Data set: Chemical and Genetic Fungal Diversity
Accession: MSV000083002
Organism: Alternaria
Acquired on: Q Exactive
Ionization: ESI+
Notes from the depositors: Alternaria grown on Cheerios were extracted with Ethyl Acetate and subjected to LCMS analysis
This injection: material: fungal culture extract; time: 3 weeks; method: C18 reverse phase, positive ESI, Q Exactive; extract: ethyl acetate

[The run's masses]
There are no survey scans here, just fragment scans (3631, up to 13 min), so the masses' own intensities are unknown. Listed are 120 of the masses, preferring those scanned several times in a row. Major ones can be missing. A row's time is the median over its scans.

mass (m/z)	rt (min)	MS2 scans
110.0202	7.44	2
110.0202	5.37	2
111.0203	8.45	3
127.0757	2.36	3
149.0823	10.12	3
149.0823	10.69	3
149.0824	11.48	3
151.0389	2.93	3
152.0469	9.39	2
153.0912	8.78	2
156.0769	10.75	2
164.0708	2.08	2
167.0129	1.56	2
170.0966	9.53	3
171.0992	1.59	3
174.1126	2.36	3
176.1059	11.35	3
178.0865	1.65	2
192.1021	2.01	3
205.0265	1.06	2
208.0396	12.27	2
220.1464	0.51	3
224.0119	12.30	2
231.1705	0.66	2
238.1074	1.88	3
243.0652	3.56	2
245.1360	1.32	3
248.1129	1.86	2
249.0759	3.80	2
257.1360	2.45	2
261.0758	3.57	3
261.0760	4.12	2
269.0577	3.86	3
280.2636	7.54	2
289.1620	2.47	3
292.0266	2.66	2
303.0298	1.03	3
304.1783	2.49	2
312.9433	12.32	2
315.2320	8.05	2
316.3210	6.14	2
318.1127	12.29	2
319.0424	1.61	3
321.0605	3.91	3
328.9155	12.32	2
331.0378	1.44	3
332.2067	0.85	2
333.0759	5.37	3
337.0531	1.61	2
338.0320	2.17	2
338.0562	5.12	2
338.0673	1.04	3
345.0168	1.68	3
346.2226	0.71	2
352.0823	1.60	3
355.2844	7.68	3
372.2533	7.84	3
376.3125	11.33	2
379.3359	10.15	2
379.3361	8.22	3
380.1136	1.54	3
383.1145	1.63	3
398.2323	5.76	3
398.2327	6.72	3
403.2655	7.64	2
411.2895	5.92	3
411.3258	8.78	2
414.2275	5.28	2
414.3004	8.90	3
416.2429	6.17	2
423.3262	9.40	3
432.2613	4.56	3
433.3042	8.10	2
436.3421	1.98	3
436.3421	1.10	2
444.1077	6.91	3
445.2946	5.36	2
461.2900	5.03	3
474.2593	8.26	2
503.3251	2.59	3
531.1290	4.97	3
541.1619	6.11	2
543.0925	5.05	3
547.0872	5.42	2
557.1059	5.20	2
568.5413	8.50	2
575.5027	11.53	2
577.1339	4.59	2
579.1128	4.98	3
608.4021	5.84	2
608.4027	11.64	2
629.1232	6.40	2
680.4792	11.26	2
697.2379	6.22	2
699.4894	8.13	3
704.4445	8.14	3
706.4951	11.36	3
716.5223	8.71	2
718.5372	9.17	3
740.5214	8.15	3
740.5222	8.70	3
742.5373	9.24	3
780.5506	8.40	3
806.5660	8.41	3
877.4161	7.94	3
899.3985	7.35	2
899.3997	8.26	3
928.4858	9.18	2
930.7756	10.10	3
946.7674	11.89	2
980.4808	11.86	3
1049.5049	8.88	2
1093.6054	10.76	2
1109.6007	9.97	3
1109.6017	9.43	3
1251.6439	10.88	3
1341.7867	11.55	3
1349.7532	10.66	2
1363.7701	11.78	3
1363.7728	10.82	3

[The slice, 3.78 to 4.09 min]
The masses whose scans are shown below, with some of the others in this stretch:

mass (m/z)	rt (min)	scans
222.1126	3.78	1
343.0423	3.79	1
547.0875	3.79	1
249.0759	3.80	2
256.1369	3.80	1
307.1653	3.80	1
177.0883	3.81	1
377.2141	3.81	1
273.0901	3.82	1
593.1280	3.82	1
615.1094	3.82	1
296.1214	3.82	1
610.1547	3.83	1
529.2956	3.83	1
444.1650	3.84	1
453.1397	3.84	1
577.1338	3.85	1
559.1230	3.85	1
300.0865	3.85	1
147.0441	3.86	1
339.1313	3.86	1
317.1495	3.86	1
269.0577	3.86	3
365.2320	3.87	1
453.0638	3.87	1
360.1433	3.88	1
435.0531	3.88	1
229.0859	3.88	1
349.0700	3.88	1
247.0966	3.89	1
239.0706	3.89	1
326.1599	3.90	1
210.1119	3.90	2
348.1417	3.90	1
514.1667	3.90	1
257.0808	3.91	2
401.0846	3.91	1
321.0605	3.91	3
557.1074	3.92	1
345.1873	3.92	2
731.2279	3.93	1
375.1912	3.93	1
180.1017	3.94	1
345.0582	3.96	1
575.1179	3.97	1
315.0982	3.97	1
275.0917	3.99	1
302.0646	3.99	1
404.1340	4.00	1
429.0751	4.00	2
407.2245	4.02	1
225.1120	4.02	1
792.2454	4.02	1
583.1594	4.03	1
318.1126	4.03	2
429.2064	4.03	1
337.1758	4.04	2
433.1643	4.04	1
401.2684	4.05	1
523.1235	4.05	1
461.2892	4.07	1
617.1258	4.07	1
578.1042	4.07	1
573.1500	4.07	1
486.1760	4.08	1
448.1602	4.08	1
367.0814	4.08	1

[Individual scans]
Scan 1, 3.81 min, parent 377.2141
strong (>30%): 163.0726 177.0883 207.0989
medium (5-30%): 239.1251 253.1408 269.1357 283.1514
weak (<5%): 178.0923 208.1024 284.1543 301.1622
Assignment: C14H28N6O6, [M+H]+, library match (level 2). SMILES COCN(CO)c1nc(N(COC)COC)nc(N(COC)COC)n1.
Peak formulas, by exact mass:
- m/z 163.0726 C6H7N6+
- m/z 177.0883 C7H9N6+
- m/z 207.0989 C8H11N6O+
- m/z 283.1514 C11H19N6O3+
- m/z 301.1622 C11H21N6O4+ (C3H8O2 lost)

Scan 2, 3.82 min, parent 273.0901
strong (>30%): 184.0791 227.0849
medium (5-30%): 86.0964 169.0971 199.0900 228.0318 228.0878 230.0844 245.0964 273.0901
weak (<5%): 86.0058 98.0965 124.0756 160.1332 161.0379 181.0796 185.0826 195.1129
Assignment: Likely formula C11H16N2O4S ([M+H]+, ion C11H17N2O4S+). (p = 0.75).
Peak formulas, by exact mass:
- m/z 86.0058 C3H4NS+ (C8H13NO4 lost)
- m/z 86.0964 C5H12N+ (C6H5NO4S lost)
- m/z 98.0965 C6H12N+ (C5H5NO4S lost)
- m/z 169.0971 C8H13N2O2+ (C3H4O2S lost)
- m/z 181.0796 C9H13N2S+ (C2H4O4 lost)
- m/z 184.0791 C9H14NOS+ (C2H3NO3 lost)
- m/z 195.1129 C10H15N2O2+ (CH2O2S lost)
- m/z 199.0900 C9H15N2OS+ (C2H2O3 lost)
- m/z 227.0849 C10H15N2O2S+ (CH2O2 lost)
- m/z 228.0318 C9H10NO4S+ (C2H7N lost)
- m/z 230.0844 C10H16NO3S+ (HNCO lost)
- m/z 245.0964 C10H17N2O3S+ (CO lost)
- m/z 273.0901 precursor

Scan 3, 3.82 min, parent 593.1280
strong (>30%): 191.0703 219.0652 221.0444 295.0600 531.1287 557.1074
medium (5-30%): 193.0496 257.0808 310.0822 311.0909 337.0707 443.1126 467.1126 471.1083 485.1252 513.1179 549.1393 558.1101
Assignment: Tentative composition C30H25O13+. (p = 0.57).
Chance of each structure for C30H26O14 [M+H-H2O]+:
- 14% Ergoflavin, CC1CC2OC(=O)C3(Oc4ccc(-c5ccc6c(c5O)C(=O)C5(O)C7CC(C)C(O)C5(O6)C(=O)O7)c(O)c4C(=O)C23O)C1O
- 86% not listed
Peak formulas, by exact mass:
- m/z 191.0703 C11H11O3+
- m/z 193.0496 C10H9O4+
- m/z 219.0652 C12H11O4+
- m/z 221.0444 C11H9O5+
- m/z 257.0808 C15H13O4+
- m/z 295.0600 C17H11O5+
- m/z 311.0909 C18H15O5+
- m/z 337.0707 C19H13O6+
- m/z 443.1126 C26H19O7+ (C4H6O6 lost)
- m/z 467.1126 C28H19O7+ (C2H6O6 lost)
- m/z 471.1083 C27H19O8+ (C3H6O5 lost)
- m/z 513.1179 C29H21O9+ (CH4O4 lost)
- m/z 531.1287 C29H23O10+ (CH2O3 lost)
- m/z 549.1393 C29H25O11+ (CO2 lost)
- m/z 557.1074 C30H21O11+ (2 H2O lost)

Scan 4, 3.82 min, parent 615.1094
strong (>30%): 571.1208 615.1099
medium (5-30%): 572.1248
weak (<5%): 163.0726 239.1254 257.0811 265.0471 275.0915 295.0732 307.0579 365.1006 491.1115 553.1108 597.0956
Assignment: Ranked ion formulas (unconfirmed): C30H24NaO13+, score 0.13. Mass differences fit CO2 to 571.1208.

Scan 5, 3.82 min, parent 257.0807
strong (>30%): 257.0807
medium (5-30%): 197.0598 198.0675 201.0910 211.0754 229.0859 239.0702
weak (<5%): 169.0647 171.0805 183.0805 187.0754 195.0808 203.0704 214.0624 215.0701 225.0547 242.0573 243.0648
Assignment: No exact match. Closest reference: (R)Semivioxanthin, COc1cc(O)c2c(O)c3c(cc2c1)CC(C)OC3=O ([M+H]+ 275.0914), shifted by -18.0106 (-H2O). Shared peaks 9, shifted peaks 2. Ion formula C15H13O4+. Treat the relationship as a lead only.
Peak formulas, by exact mass:
- m/z 183.0805 C13H11O+ (C2H2O3 lost)
- m/z 187.0754 C12H11O2+ (C3H2O2 lost)
- m/z 197.0598 C13H9O2+ (C2H4O2 lost)
- m/z 198.0675 C13H10O2+•
- m/z 201.0910 C13H13O2+ (C2O2 lost)
- m/z 211.0754 C14H11O2+ (CH2O2 lost)
- m/z 214.0624 C13H10O3+•
- m/z 225.0547 C14H9O3+ (CH4O lost)
- m/z 229.0859 C14H13O3+ (CO lost)
- m/z 239.0702 C15H11O3+ (H2O lost)
- m/z 242.0573 C14H10O4+•
- m/z 257.0807 precursor

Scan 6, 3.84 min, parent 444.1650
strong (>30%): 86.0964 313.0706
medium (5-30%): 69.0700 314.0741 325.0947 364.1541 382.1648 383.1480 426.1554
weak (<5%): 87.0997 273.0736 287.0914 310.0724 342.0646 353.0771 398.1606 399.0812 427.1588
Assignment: Likely formula C23H25NO8 ([M+H]+, ion C23H26NO8+). (p = 0.97).
Peak formulas, by exact mass:
- m/z 69.0700 C5H9+
- m/z 86.0964 C5H12N+
- m/z 313.0706 C17H13O6+ (C6H13NO2 lost)
- m/z 364.1541 C22H22NO4+ (CH4O4 lost)
- m/z 382.1648 C22H24NO5+ (CH2O3 lost)
- m/z 383.1480 C22H23O6+ (CH3NO2 lost)
- m/z 426.1554 C23H24NO7+ (H2O lost)

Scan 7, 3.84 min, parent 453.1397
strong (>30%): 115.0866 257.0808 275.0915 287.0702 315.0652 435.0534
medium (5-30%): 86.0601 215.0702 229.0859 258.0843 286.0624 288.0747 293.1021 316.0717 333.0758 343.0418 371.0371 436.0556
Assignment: Likely formula C21H24O11 ([M+H]+, ion C21H25O11+). (p = 0.95).
Peak formulas, by exact mass:
- m/z 215.0702 C13H11O3+
- m/z 229.0859 C14H13O3+
- m/z 257.0808 C15H13O4+ (C6H12O7 lost)
- m/z 275.0915 C15H15O5+ (C6H10O6 lost)
- m/z 286.0624 C19H10O3+•
- m/z 287.0702 C19H11O3+
- m/z 293.1021 C15H17O6+ (C6H8O5 lost)
- m/z 333.0758 C20H13O5+

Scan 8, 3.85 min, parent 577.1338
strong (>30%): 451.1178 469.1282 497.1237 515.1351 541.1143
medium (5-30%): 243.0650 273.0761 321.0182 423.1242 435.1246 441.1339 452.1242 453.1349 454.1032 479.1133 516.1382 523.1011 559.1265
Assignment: [M+H]+ of C30H24O12; best candidate, uncertain: COc1cc(O)c2c(c1)C1=C(c3c(O)c(O)cc(C)c3-c3cc(OC)cc(O)c3C(=O)O)C(=O)C(O)=CC1(C)OC2=O. (p = 0.57).
Chance of each structure for C30H24O12 [M+H]+:
- 57% COc1cc(O)c2c(c1)C1=C(c3c(O)c(O)cc(C)c3-c3cc(OC)cc(O)c3C(=O)O)C(=O)C(O)=CC1(C)OC2=O
- 43% not listed
Peak formulas, by exact mass:
- m/z 243.0650 C14H11O4+
- m/z 273.0761 C15H13O5+
- m/z 423.1242 C27H19O5+ (C3H6O7 lost)
- m/z 441.1339 C27H21O6+ (C3H4O6 lost)
- m/z 451.1178 C28H19O6+ (C2H6O6 lost)
- m/z 453.1349 C28H21O6+ (C2H4O6 lost)
- m/z 469.1282 C28H21O7+ (C2H4O5 lost)
- m/z 479.1133 C29H19O7+
- m/z 497.1237 C29H21O8+ (CH4O4 lost)
- m/z 515.1351 C29H23O9+ (CH2O3 lost)
- m/z 523.1011 C30H19O9+ (3 H2O lost)
- m/z 541.1143 C30H21O10+ (2 H2O lost)

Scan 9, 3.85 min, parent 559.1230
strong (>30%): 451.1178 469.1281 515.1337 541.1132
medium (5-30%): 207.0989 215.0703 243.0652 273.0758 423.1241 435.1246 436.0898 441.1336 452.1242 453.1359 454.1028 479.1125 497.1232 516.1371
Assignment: Appears at about the same time as scan 8, and together they fit one molecule, C30H24O12, as [M+H]+ there and [M+H-H2O]+ here. The ion is then C30H23O11+.
Chance of each structure:
- 26% COc1cc(O)c(C(=O)O)c(-c2c(C)cc(O)c3oc4c(c23)C2(OC(=O)c3c(O)cc(OC)cc32)C(C)=CC4=O)c1 as [M+H]+
- 3% COc1cc(O)c2c(c1)C1=C(c3c(O)c(O)cc(C)c3-c3cc(OC)cc(O)c3C(=O)O)C(=O)C(O)=CC1(C)OC2=O as [M+H-H2O]+
- 71% not listed
Peak formulas, by exact mass:
- m/z 215.0703 C13H11O3+
- m/z 243.0652 C14H11O4+
- m/z 273.0758 C15H13O5+
- m/z 423.1241 C27H19O5+ (C3H4O6 lost)
- m/z 441.1336 C27H21O6+ (C3H2O5 lost)
- m/z 451.1178 C28H19O6+ (C2H4O5 lost)
- m/z 469.1281 C28H21O7+ (C2H2O4 lost)
- m/z 479.1125 C29H19O7+ (CH4O4 lost)
- m/z 497.1232 C29H21O8+ (CH2O3 lost)
- m/z 515.1337 C29H23O9+ (CO2 lost)
- m/z 541.1132 C30H21O10+ (H2O lost)

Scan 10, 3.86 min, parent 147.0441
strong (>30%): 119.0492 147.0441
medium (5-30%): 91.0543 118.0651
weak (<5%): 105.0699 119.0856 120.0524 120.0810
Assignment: Composition C9H7O2+; not identified further. (p = 1.00).
Peak formulas, by exact mass:
- m/z 91.0543 C7H7+ (C2O2 lost)
- m/z 119.0492 C8H7O+ (CO lost)
- m/z 147.0441 precursor

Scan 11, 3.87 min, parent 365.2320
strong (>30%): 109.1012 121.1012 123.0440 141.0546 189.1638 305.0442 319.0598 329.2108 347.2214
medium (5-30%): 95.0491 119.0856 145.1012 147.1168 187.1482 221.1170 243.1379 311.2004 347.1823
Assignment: Composition C21H33O5+; not identified further. (p = 1.00).
Peak formulas, by exact mass:
- m/z 95.0491 C6H7O+
- m/z 109.1012 C8H13+
- m/z 119.0856 C9H11+
- m/z 121.1012 C9H13+
- m/z 123.0440 C7H7O2+
- m/z 141.0546 C7H9O3+
- m/z 145.1012 C11H13+
- m/z 147.1168 C11H15+
- m/z 187.1482 C14H19+ (C7H14O5 lost)
- m/z 189.1638 C14H21+ (C7H12O5 lost)
- m/z 221.1170 C13H17O3+ (C8H16O2 lost)
- m/z 311.2004 C21H27O2+ (3 H2O lost)
- m/z 329.2108 C21H29O3+ (2 H2O lost)
- m/z 347.2214 C21H31O4+ (H2O lost)

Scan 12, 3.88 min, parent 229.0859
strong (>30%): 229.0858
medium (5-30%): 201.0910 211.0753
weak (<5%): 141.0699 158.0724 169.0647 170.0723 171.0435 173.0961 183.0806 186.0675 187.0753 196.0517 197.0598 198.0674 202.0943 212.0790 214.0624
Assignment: Composition C14H13O3+; not identified further. (p = 1.00).
Peak formulas, by exact mass:
- m/z 141.0699 C11H9+ (C3H4O3 lost)
- m/z 169.0647 C12H9O+ (C2H4O2 lost)
- m/z 173.0961 C12H13O+ (C2O2 lost)
- m/z 183.0806 C13H11O+ (CH2O2 lost)
- m/z 187.0753 C12H11O2+ (C2H2O lost)
- m/z 197.0598 C13H9O2+ (CH4O lost)
- m/z 198.0674 C13H10O2+•
- m/z 201.0910 C13H13O2+ (CO lost)
- m/z 211.0753 C14H11O2+ (H2O lost)
- m/z 214.0624 C13H10O3+•
- m/z 229.0858 precursor

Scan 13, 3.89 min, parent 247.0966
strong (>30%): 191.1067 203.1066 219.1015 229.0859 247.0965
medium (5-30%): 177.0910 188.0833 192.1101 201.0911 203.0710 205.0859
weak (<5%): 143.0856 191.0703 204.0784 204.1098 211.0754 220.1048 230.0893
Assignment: Composition C14H15O4+; not identified further. (p = 1.00).
Peak formulas, by exact mass:
- m/z 177.0910 C11H13O2+ (C3H2O2 lost)
- m/z 188.0833 C12H12O2+•
- m/z 191.0703 C11H11O3+ (C3H4O lost)
- m/z 191.1067 C12H15O2+ (C2O2 lost)
- m/z 201.0911 C13H13O2+ (CH2O2 lost)
- m/z 203.0710 C12H11O3+ (C2H4O lost)
- m/z 203.1066 C13H15O2+ (CO2 lost)
- m/z 205.0859 C12H13O3+ (C2H2O lost)
- m/z 219.1015 C13H15O3+ (CO lost)
- m/z 229.0859 C14H13O3+ (H2O lost)
- m/z 247.0965 precursor

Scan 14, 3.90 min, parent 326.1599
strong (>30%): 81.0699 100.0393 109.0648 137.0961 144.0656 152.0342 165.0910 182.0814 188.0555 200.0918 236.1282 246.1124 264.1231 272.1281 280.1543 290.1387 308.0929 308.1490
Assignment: Likely formula C16H23NO6 ([M+H]+, ion C16H24NO6+). (p = 0.98).
Peak formulas, by exact mass:
- m/z 81.0699 C6H9+
- m/z 100.0393 C4H6NO2+
- m/z 109.0648 C7H9O+
- m/z 137.0961 C9H13O+ (C7H11NO5 lost)
- m/z 144.0656 C6H10NO3+ (C10H14O3 lost)
- m/z 152.0342 C7H6NO3+ (C9H18O3 lost)
- m/z 165.0910 C10H13O2+ (C6H11NO4 lost)
- m/z 182.0814 C9H12NO3+ (C7H12O3 lost)
- m/z 188.0555 C7H10NO5+ (C9H14O lost)
- m/z 200.0918 C9H14NO4+ (C7H10O2 lost)
- m/z 236.1282 C13H18NO3+ (C3H6O3 lost)
- m/z 246.1124 C14H16NO3+
- m/z 264.1231 C14H18NO4+ (C2H6O2 lost)
- m/z 272.1281 C16H18NO3+ (3 H2O lost)
- m/z 280.1543 C15H22NO4+ (CH2O2 lost)
- m/z 290.1387 C16H20NO4+ (2 H2O lost)
- m/z 308.1490 C16H22NO5+ (H2O lost)

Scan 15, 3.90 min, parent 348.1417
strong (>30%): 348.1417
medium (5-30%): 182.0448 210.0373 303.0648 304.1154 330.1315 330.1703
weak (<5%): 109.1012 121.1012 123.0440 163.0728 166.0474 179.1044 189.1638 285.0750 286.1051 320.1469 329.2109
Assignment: Elutes with scan 14, and the two masses fit one molecule, C16H23NO6, as [M+H]+ there and [M+Na]+ here. That would make the ion C16H23NNaO6+.
Peak formulas, by exact mass:
- m/z 109.1012 C8H13+
- m/z 121.1012 C9H13+
- m/z 123.0440 C7H7O2+
- m/z 163.0728 C8H12NaO2+ (C8H11NO4 lost)
- m/z 166.0474 C6H9NNaO3+ (C10H14O3 lost)
- m/z 179.1044 C9H16NaO2+ (C7H7NO4 lost)
- m/z 182.0448 C8H8NO4+ (C8H15NaO2 lost)
- m/z 189.1638 C14H21+ (C2H2NNaO6 lost)
- m/z 210.0373 C7H9NNaO5+ (C9H14O lost)
- m/z 286.1051 C14H17NNaO4+ (C2H6O2 lost)
- m/z 304.1154 C14H19NNaO5+ (C2H4O lost)
- m/z 320.1469 C15H23NNaO5+ (CO lost)
- m/z 330.1315 C16H21NNaO5+ (H2O lost)
- m/z 348.1417 precursor

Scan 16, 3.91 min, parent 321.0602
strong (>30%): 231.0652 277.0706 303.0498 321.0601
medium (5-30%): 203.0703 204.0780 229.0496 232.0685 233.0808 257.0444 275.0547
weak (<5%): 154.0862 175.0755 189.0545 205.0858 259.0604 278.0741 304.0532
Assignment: Formula C15H12O8, ion [M+H]+. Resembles alternarian acid (COc1cc(O)c(C(=O)O)c(-c2c(C)cc(C(=O)O)oc2=O)c1) but not peak for peak; possibly an isomer.
Peak formulas, by exact mass:
- m/z 231.0652 C13H11O4+ (C2H2O4 lost)
- m/z 257.0444 C14H9O5+ (CH2O2 + H2O lost)
- m/z 259.0604 C14H11O5+ (CH2O3 lost)
- m/z 275.0547 C14H11O6+ (CH2O2 lost)
- m/z 277.0706 C14H13O6+ (CO2 lost)
- m/z 303.0498 C15H11O7+ (H2O lost)
- m/z 321.0601 precursor

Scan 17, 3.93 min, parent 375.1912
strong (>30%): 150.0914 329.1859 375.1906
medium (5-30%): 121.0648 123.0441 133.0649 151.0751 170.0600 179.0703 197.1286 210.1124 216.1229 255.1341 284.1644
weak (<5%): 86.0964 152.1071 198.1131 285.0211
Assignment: Likely formula C20H26N2O5 ([M+H]+, ion C20H27N2O5+). (p = 0.84).
Peak formulas, by exact mass:
- m/z 86.0964 C5H12N+
- m/z 121.0648 C8H9O+
- m/z 123.0441 C7H7O2+
- m/z 133.0649 C9H9O+
- m/z 150.0914 C9H12NO+
- m/z 151.0751 C9H11O2+
- m/z 152.1071 C9H14NO+
- m/z 170.0600 C11H8NO+
- m/z 179.0703 C10H11O3+ (C10H16N2O2 lost)
- m/z 197.1286 C10H17N2O2+ (C10H10O3 lost)
- m/z 198.1131 C10H16NO3+ (C10H11NO2 lost)
- m/z 210.1124 C11H16NO3+ (C9H11NO2 lost)
- m/z 216.1229 C10H18NO4+ (C10H9NO lost)
- m/z 255.1341 C12H19N2O4+ (C8H8O lost)
- m/z 284.1644 C18H22NO2+ (C2H5NO3 lost)
- m/z 329.1859 C19H25N2O3+ (CH2O2 lost)
- m/z 375.1906 precursor

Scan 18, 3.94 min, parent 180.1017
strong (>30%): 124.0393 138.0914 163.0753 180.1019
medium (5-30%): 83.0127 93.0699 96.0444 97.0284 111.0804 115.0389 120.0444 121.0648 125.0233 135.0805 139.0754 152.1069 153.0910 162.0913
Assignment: Tentative composition C10H14NO2+. (p = 0.87).
Peak formulas, by exact mass:
- m/z 83.0127 C4H3O2+ (C6H11N lost)
- m/z 93.0699 C7H9+ (C3H5NO2 lost)
- m/z 96.0444 C5H6NO+ (C5H8O lost)
- m/z 97.0284 C5H5O2+ (C5H9N lost)
- m/z 111.0804 C7H11O+ (C3H3NO lost)
- m/z 120.0444 C7H6NO+ (C3H8O lost)
- m/z 121.0648 C8H9O+ (C2H5NO lost)
- m/z 124.0393 C6H6NO2+ (C4H8 lost)
- m/z 135.0805 C9H11O+ (CH3NO lost)
- m/z 138.0914 C8H12NO+ (C2H2O lost)
- m/z 139.0754 C8H11O2+ (C2H3N lost)
- m/z 152.1069 C9H14NO+ (CO lost)
- m/z 153.0910 C9H13O2+ (HCN lost)
- m/z 162.0913 C10H12NO+ (H2O lost)
- m/z 163.0753 C10H11O2+ (NH3 lost)
- m/z 180.1019 precursor

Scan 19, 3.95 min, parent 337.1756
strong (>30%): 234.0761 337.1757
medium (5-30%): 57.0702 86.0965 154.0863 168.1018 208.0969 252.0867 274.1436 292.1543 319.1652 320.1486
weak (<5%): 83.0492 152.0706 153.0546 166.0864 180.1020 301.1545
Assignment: Likely formula C17H24N2O5 ([M+H]+, ion C17H25N2O5+). (p = 0.85).
Peak formulas, by exact mass:
- m/z 57.0702 C4H9+
- m/z 83.0492 C5H7O+
- m/z 86.0965 C5H12N+
- m/z 152.0706 C8H10NO2+ (C9H15NO3 lost)
- m/z 153.0546 C8H9O3+ (C9H16N2O2 lost)
- m/z 154.0863 C8H12NO2+ (C9H13NO3 lost)
- m/z 166.0864 C9H12NO2+ (C8H13NO3 lost)
- m/z 168.1018 C9H14NO2+ (C8H11NO3 lost)
- m/z 180.1020 C10H14NO2+ (C7H11NO3 lost)
- m/z 208.0969 C11H14NO3+ (C6H11NO2 lost)
- m/z 234.0761 C12H12NO4+ (C5H13NO lost)
- m/z 252.0867 C12H14NO5+ (C5H11N lost)
- m/z 274.1436 C16H20NO3+ (CH5NO2 lost)
- m/z 292.1543 C16H22NO4+ (CH3NO lost)
- m/z 301.1545 C17H21N2O3+ (2 H2O lost)
- m/z 319.1652 C17H23N2O4+ (H2O lost)
- m/z 320.1486 C17H22NO5+ (NH3 lost)
- m/z 337.1757 precursor

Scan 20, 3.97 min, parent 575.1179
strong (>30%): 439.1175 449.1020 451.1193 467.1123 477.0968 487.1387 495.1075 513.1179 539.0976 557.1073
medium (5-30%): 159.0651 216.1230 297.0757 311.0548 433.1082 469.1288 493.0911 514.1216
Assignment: Tentative composition C30H23O12+. (p = 0.81).
Peak formulas, by exact mass:
- m/z 159.0651 C7H11O4+
- m/z 297.0757 C17H13O5+
- m/z 311.0548 C17H11O6+
- m/z 433.1082 C28H17O5+ (C2H6O7 lost)
- m/z 439.1175 C27H19O6+ (C3H4O6 lost)
- m/z 449.1020 C28H17O6+ (C2H6O6 lost)
- m/z 451.1193 C28H19O6+ (C2H4O6 lost)
- m/z 467.1123 C28H19O7+ (C2H4O5 lost)
- m/z 469.1288 C28H21O7+ (C2H2O5 lost)
- m/z 477.0968 C29H17O7+
- m/z 487.1387 C28H23O8+ (C2O4 lost)
- m/z 493.0911 C29H17O8+
- m/z 495.1075 C29H19O8+ (CH4O4 lost)
- m/z 513.1179 C29H21O9+ (CH2O3 lost)
- m/z 539.0976 C30H19O10+ (2 H2O lost)
- m/z 557.1073 C30H21O11+ (H2O lost)

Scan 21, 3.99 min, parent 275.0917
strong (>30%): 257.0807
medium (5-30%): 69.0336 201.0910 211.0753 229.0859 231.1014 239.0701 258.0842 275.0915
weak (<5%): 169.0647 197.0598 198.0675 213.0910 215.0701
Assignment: Composition C15H15O5+; not identified further. (p = 1.00).
Peak formulas, by exact mass:
- m/z 69.0336 C4H5O+
- m/z 201.0910 C13H13O2+ (C2H2O3 lost)
- m/z 211.0753 C14H11O2+ (CH2O2 + H2O lost)
- m/z 213.0910 C14H13O2+ (CH2O3 lost)
- m/z 229.0859 C14H13O3+ (CH2O2 lost)
- m/z 231.1014 C14H15O3+ (CO2 lost)
- m/z 239.0701 C15H11O3+ (2 H2O lost)
- m/z 257.0807 C15H13O4+ (H2O lost)
- m/z 275.0915 precursor

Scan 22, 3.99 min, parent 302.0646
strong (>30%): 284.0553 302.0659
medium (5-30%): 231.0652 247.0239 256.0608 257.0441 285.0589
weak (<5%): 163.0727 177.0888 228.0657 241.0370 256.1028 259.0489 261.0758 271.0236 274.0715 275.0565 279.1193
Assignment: Likely formula C15H11NO6 ([M+H]+, ion C15H12NO6+). (p = 0.97).
Peak formulas, by exact mass:
- m/z 228.0657 C13H10NO3+ (C2H2O3 lost)
- m/z 231.0652 C13H11O4+ (C2HNO2 lost)
- m/z 247.0239 C12H7O6+ (C3H5N lost)
- m/z 256.0608 C14H10NO4+ (CH2O2 lost)
- m/z 257.0441 C14H9O5+ (CH3NO lost)
- m/z 284.0553 C15H10NO5+ (H2O lost)
- m/z 302.0659 precursor

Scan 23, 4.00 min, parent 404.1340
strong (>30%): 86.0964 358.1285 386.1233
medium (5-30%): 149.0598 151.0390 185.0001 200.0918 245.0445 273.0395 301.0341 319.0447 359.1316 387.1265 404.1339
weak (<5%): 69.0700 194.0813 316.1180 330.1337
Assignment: Likely formula C20H21NO8 ([M+H]+, ion C20H22NO8+). (p = 0.92).
Peak formulas, by exact mass:
- m/z 86.0964 C5H12N+
- m/z 149.0598 C9H9O2+
- m/z 151.0390 C8H7O3+
- m/z 194.0813 C10H12NO3+
- m/z 200.0918 C9H14NO4+
- m/z 245.0445 C13H9O5+ (C7H13NO3 lost)
- m/z 273.0395 C14H9O6+ (C6H13NO2 lost)
- m/z 301.0341 C15H9O7+ (C5H13NO lost)
- m/z 316.1180 C17H18NO5+ (C3H4O3 lost)
- m/z 319.0447 C15H11O8+ (C5H11N lost)
- m/z 330.1337 C18H20NO5+ (C2H2O3 lost)
- m/z 358.1285 C19H20NO6+ (CH2O2 lost)
- m/z 386.1233 C20H20NO7+ (H2O lost)
- m/z 404.1339 precursor

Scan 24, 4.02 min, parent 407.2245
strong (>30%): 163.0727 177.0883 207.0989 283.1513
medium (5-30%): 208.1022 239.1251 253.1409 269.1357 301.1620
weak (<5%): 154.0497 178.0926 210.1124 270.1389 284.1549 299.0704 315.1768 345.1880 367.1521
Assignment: Likely formula C15H30N6O7 ([M+H]+, ion C15H31N6O7+). (p = 0.75).
Chance of each structure for C15H30N6O7 [M+H]+:
- 49% COCOCN(COC)c1nc(N(CO)COC)nc(N(COC)COC)n1
- 51% not listed
Peak formulas, by exact mass:
- m/z 154.0497 C7H8NO3+
- m/z 163.0727 C6H7N6+
- m/z 177.0883 C7H9N6+
- m/z 207.0989 C8H11N6O+
- m/z 301.1620 C11H21N6O4+ (C4H10O3 lost)

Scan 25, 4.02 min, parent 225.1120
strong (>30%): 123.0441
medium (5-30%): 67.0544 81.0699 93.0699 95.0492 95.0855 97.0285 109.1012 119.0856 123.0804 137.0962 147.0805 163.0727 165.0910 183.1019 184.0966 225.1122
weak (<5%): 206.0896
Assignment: Likely formula C12H16O4 ([M+H]+, ion C12H17O4+). (p = 0.97).
Peak formulas, by exact mass:
- m/z 67.0544 C5H7+ (C7H10O4 lost)
- m/z 81.0699 C6H9+ (C6H8O4 lost)
- m/z 93.0699 C7H9+ (C5H8O4 lost)
- m/z 95.0492 C6H7O+ (C6H10O3 lost)
- m/z 95.0855 C7H11+ (C5H6O4 lost)
- m/z 97.0285 C5H5O2+ (C7H12O2 lost)
- m/z 109.1012 C8H13+ (C4H4O4 lost)
- m/z 119.0856 C9H11+ (C3H6O4 lost)
- m/z 123.0441 C7H7O2+ (C5H10O2 lost)
- m/z 123.0804 C8H11O+ (C4H6O3 lost)
- m/z 137.0962 C9H13O+ (C3H4O3 lost)
- m/z 147.0805 C10H11O+ (C2H6O3 lost)
- m/z 165.0910 C10H13O2+ (C2H4O2 lost)
- m/z 183.1019 C10H15O3+ (C2H2O lost)
- m/z 225.1122 precursor

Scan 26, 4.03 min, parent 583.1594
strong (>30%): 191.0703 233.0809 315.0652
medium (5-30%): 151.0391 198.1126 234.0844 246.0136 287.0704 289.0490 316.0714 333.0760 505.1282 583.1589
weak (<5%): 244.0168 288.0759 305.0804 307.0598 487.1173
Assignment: Tentative composition C33H27O10+. A better scan would help confirm this. (p = 0.79).
Peak formulas, by exact mass:
- m/z 151.0391 C8H7O3+
- m/z 191.0703 C11H11O3+
- m/z 233.0809 C13H13O4+
- m/z 287.0704 C19H11O3+
- m/z 315.0652 C20H11O4+
- m/z 333.0760 C20H13O5+
- m/z 487.1173 C31H19O6+
- m/z 505.1282 C31H21O7+ (C2H6O3 lost)
- m/z 583.1589 precursor

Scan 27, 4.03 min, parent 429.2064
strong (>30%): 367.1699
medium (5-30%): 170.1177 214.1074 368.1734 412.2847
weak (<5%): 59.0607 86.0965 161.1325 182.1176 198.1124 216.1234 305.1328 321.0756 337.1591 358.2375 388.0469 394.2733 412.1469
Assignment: Elutes with scan 24, and together they fit one molecule, C15H30N6O7, as [M+H]+ there and [M+Na]+ here. The ion is then C15H30N6NaO7+.
Peak formulas, by exact mass:
- m/z 170.1177 C9H16NO2+
- m/z 182.1176 C10H16NO2+
- m/z 367.1699 C13H24N6NaO5+ (C2H6O2 lost)

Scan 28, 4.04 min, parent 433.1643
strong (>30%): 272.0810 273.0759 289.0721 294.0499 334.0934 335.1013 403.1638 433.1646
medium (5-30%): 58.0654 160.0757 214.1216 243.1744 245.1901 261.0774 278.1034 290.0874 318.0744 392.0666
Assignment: Small ions: 58.0654 C3H8N+.

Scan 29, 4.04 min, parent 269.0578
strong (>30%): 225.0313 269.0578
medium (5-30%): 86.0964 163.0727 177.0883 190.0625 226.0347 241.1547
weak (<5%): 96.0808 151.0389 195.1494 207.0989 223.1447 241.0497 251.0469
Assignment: Tentative composition C13H14ClO4+. (p = 0.67).
Chance of each structure for C13H13ClO4 [M+H]+:
- 18% Cc1cc(O)c2c(=O)cc(CC(C)O)oc2c1Cl
- 4% Cc1cc(O)c(Cl)c2oc(CC(C)O)cc(=O)c12 (in silico)
- 3% Cc1c(Cl)c(O)cc2oc(CC(C)O)cc(=O)c12 (in silico)
- 75% not listed
Peak formulas, by exact mass:
- m/z 225.0313 C11H10ClO3+ (C2H4O lost)
- m/z 251.0469 C13H12ClO3+ (H2O lost)
- m/z 269.0578 precursor

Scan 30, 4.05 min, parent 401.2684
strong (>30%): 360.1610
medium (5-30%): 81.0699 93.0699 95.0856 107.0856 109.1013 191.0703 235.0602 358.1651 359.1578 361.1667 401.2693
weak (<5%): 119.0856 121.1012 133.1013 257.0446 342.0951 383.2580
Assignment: Composition C25H37O4+; not identified further. Some main peaks are unassigned, so the spectrum may be mixed.

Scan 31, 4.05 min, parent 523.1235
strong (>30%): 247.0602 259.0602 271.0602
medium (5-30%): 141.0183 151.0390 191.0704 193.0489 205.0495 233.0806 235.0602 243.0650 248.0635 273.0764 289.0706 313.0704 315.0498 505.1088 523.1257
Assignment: Likely formula C27H22O11 ([M+H]+, ion C27H23O11+). (p = 0.90).
Peak formulas, by exact mass:
- m/z 141.0183 C6H5O4+
- m/z 151.0390 C8H7O3+
- m/z 191.0704 C11H11O3+
- m/z 193.0489 C10H9O4+
- m/z 205.0495 C11H9O4+
- m/z 233.0806 C13H13O4+
- m/z 235.0602 C12H11O5+
- m/z 243.0650 C14H11O4+
- m/z 247.0602 C13H11O5+
- m/z 259.0602 C14H11O5+
- m/z 271.0602 C15H11O5+
- m/z 273.0764 C15H13O5+
- m/z 289.0706 C15H13O6+
- m/z 313.0704 C17H13O6+
- m/z 315.0498 C16H11O7+
- m/z 523.1257 precursor

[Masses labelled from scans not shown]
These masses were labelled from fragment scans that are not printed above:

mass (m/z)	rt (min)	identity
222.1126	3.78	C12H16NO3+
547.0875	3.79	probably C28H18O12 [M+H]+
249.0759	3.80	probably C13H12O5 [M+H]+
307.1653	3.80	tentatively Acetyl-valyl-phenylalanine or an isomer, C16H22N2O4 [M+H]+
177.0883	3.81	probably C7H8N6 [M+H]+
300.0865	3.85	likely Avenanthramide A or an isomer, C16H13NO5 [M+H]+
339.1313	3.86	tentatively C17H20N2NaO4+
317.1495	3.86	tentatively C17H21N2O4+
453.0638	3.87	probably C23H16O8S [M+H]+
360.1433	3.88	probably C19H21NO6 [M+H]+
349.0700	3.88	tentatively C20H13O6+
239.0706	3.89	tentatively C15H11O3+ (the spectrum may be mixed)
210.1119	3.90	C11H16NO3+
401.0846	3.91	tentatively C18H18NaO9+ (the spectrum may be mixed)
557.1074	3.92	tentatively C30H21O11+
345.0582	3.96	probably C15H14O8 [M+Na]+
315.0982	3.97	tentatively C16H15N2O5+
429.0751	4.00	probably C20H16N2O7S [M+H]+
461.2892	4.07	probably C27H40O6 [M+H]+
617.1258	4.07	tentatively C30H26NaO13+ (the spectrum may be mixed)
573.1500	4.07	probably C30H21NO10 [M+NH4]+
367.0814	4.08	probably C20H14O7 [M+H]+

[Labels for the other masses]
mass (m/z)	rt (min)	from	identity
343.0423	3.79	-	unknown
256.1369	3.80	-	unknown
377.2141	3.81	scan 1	putatively COCN(CO)c1nc(N(COC)COC)nc(N(COC)COC)n1, C14H28N6O6 [M+H]+, usually a lab contaminant
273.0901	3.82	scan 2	probably C11H16N2O4S [M+H]+
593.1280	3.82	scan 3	tentatively C30H25O13+
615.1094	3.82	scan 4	unknown
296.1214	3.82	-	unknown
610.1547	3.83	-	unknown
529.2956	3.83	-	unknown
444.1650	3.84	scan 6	probably C23H25NO8 [M+H]+
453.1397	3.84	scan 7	probably C21H24O11 [M+H]+
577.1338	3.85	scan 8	tentatively COc1cc(O)c2c(c1)C1=C(c3c(O)c(O)cc(C)c3-c3cc(OC)cc(O)c3C(=O)O)C(=O)C(O)=CC1(C)OC2=O, C30H24O12 [M+H]+
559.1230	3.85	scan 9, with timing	probably [M+H-H2O]+ of the molecule that gives 577.1338 (C30H24O12)
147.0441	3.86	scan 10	C9H7O2+
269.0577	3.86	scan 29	tentatively C13H14ClO4+
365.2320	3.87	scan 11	C21H33O5+
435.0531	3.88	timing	probably [M+H-H2O]+ of the molecule that gives 453.0638 (C23H16O8S)
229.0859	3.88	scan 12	C14H13O3+
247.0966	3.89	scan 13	C14H15O4+
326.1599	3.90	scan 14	probably C16H23NO6 [M+H]+
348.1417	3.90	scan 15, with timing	probably [M+Na]+ of the molecule that gives 326.1599 (C16H23NO6)
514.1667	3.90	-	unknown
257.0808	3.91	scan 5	C15H13O4+
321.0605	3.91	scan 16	tentatively alternarian acid or an isomer, C15H12O8 [M+H]+
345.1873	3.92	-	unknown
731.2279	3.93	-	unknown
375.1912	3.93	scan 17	probably C20H26N2O5 [M+H]+
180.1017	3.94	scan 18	tentatively C10H14NO2+
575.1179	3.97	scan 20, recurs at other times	tentatively C30H23O12+ (perhaps background, or a peak's tail)
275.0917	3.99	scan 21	C15H15O5+
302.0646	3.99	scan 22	probably C15H11NO6 [M+H]+
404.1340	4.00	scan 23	probably C20H21NO8 [M+H]+
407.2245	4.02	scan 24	probably C15H30N6O7 [M+H]+
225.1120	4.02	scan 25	probably C12H16O4 [M+H]+
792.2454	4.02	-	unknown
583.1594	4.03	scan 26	tentatively C33H27O10+
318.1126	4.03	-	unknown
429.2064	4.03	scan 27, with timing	probably [M+Na]+ of the molecule that gives 407.2245 (C15H30N6O7)
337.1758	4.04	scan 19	probably C17H24N2O5 [M+H]+
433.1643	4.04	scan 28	unknown
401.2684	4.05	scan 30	probably C25H37O4+ (the spectrum may be mixed)
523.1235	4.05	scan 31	probably C27H22O11 [M+H]+
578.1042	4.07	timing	probably [M+Na]+ of the molecule that gives 573.1500 (C30H21NO10)
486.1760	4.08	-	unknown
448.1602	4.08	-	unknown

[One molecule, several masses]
- At 3.85 min, 2 masses probably come from one molecule, tentatively COc1cc(O)c2c(c1)C1=C(c3c(O)c(O)cc(C)c3-c3cc(OC)cc(O)c3C(=O)O)C(=O)C(O)=CC1(C)OC2=O (C30H24O12): 577.1338 [M+H]+ and 559.1230 [M+H-H2O]+.
- At 3.87 min, 2 masses probably come from one molecule, C23H16O8S: 453.0638 [M+H]+ and 435.0531 [M+H-H2O]+.
- At 3.90 min, 2 masses probably come from one molecule, C16H23NO6: 326.1599 [M+H]+ and 348.1417 [M+Na]+.
- At 4.02 min, 2 masses probably come from one molecule, C15H30N6O7: 407.2245 [M+H]+ and 429.2064 [M+Na]+.
- At 4.07 min, 2 masses probably come from one molecule, C30H21NO10: 573.1500 [M+NH4]+ and 578.1042 [M+Na]+.